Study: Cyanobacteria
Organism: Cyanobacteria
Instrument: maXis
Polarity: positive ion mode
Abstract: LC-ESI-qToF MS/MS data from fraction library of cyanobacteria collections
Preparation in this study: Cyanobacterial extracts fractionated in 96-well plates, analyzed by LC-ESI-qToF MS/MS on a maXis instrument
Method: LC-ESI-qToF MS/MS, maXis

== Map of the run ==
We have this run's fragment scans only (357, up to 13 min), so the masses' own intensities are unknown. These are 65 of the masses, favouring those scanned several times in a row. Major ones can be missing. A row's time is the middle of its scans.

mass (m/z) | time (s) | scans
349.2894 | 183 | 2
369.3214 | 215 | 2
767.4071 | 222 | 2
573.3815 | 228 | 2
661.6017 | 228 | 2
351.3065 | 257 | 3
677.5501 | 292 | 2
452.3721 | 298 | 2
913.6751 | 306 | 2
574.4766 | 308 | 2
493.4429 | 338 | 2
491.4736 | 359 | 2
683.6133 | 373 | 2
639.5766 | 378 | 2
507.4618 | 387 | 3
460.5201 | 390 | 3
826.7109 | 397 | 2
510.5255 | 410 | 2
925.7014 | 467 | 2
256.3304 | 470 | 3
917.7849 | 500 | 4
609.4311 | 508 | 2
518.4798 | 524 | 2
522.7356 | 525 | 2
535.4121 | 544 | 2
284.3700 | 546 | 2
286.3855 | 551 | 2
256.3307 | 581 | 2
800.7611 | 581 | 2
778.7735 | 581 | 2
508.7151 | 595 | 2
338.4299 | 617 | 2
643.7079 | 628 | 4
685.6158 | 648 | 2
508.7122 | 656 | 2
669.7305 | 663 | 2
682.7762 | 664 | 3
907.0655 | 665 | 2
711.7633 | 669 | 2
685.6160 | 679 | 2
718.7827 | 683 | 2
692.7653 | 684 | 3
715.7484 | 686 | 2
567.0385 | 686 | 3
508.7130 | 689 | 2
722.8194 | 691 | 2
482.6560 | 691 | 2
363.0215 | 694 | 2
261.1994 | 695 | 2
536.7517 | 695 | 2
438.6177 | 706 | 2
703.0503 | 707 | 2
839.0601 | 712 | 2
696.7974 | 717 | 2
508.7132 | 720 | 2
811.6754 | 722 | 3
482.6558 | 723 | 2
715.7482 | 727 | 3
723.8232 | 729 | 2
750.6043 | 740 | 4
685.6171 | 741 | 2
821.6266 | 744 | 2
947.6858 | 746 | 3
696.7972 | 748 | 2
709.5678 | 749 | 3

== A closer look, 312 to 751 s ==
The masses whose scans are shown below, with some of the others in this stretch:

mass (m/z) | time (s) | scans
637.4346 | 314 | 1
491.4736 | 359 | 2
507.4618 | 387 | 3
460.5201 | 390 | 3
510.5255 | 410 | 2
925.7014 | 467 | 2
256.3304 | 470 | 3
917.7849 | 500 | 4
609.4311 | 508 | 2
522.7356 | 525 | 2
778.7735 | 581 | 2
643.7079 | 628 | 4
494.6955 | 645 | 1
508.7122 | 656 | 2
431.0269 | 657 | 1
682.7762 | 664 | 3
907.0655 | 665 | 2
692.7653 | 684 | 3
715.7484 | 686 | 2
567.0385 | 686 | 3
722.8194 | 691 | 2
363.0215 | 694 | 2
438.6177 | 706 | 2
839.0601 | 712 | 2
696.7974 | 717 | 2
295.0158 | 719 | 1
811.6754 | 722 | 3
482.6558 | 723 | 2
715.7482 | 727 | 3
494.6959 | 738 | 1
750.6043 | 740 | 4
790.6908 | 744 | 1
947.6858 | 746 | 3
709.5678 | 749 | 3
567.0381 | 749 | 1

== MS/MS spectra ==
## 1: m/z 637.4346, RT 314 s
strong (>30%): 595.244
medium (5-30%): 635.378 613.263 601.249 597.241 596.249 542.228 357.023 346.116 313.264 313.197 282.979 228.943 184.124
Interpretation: Best ion formula, uncertain: C37H57N4O5+. This ion alone may not settle the call. Much of the strong signal is not assigned to this ion.

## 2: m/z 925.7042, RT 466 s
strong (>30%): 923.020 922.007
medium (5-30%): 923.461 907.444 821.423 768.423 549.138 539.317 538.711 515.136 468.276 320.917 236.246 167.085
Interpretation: Best ion formula, uncertain: C52H98N2O9P+. Much of the strong signal is not assigned to this ion.

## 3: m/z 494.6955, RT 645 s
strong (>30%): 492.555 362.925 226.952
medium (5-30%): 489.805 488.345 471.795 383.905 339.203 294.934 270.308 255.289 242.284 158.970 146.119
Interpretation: Likely inorganic or metal-containing ion. This scan alone may not settle the call.

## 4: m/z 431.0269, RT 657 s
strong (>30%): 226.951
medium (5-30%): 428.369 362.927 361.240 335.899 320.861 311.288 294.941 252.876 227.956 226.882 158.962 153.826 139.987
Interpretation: Likely inorganic or metal-containing ion.

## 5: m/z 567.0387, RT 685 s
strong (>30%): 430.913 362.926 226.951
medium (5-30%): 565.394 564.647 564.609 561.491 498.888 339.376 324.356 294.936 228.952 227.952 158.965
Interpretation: Likely inorganic or metal-containing ion. This scan alone may not settle the call.

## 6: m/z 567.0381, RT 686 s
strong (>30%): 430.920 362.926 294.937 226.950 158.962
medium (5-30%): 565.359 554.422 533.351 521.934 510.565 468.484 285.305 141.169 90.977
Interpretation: Likely inorganic or metal-containing ion. This scan alone may not settle the call.

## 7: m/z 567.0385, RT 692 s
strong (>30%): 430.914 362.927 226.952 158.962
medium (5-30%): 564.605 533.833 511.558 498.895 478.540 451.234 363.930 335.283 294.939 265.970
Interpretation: Likely inorganic or metal-containing ion.

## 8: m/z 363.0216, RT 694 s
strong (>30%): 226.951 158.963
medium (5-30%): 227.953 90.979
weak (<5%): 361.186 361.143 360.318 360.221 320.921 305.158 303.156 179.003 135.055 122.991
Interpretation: Likely inorganic or metal-containing ion.

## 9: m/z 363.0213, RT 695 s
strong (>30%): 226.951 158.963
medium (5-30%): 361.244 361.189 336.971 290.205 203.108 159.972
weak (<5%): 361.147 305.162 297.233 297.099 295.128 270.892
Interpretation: Likely inorganic or metal-containing ion.

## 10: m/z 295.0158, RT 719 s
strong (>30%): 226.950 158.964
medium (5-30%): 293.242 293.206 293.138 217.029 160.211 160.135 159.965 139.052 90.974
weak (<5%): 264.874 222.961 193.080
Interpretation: Likely inorganic or metal-containing ion.

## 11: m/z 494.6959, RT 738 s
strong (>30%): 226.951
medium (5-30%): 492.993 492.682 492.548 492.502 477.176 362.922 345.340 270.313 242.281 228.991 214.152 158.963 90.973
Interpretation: Likely inorganic or metal-containing ion. This scan alone may not settle the call.

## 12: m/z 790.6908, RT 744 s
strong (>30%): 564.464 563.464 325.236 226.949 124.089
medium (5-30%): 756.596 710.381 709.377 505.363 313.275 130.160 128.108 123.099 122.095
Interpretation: Best ion formula, uncertain: C49H92NO6+.

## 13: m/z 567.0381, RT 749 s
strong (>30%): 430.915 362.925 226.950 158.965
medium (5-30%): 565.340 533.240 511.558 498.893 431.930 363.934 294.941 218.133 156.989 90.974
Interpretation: Likely inorganic or metal-containing ion. This scan alone may not settle the call.

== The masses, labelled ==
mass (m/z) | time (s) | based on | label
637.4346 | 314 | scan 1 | tentatively C37H57N4O5+ (the spectrum may be mixed)
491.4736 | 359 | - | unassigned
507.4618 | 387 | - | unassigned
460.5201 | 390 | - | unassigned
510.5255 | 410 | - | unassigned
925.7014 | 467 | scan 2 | tentatively C52H98N2O9P+ (the spectrum may be mixed)
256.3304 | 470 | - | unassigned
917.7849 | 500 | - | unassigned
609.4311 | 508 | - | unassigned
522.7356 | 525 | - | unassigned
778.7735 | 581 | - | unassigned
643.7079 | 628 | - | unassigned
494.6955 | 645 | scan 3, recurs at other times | probably an inorganic or metal-containing ion (perhaps background, or a peak's tail)
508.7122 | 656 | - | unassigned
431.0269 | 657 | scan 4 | probably an inorganic or metal-containing ion
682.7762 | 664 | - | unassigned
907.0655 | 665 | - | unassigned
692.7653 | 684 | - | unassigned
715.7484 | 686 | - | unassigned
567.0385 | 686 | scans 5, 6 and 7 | probably an inorganic or metal-containing ion
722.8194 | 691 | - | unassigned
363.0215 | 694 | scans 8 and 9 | probably an inorganic or metal-containing ion
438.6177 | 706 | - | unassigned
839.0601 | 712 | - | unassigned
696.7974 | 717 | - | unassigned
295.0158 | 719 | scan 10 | probably an inorganic or metal-containing ion
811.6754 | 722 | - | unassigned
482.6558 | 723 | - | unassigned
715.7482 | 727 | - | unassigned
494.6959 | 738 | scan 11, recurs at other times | probably an inorganic or metal-containing ion (perhaps background, or a peak's tail)
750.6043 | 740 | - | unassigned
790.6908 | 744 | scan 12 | tentatively C49H92NO6+
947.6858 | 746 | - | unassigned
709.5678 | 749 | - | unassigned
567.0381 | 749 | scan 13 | probably an inorganic or metal-containing ion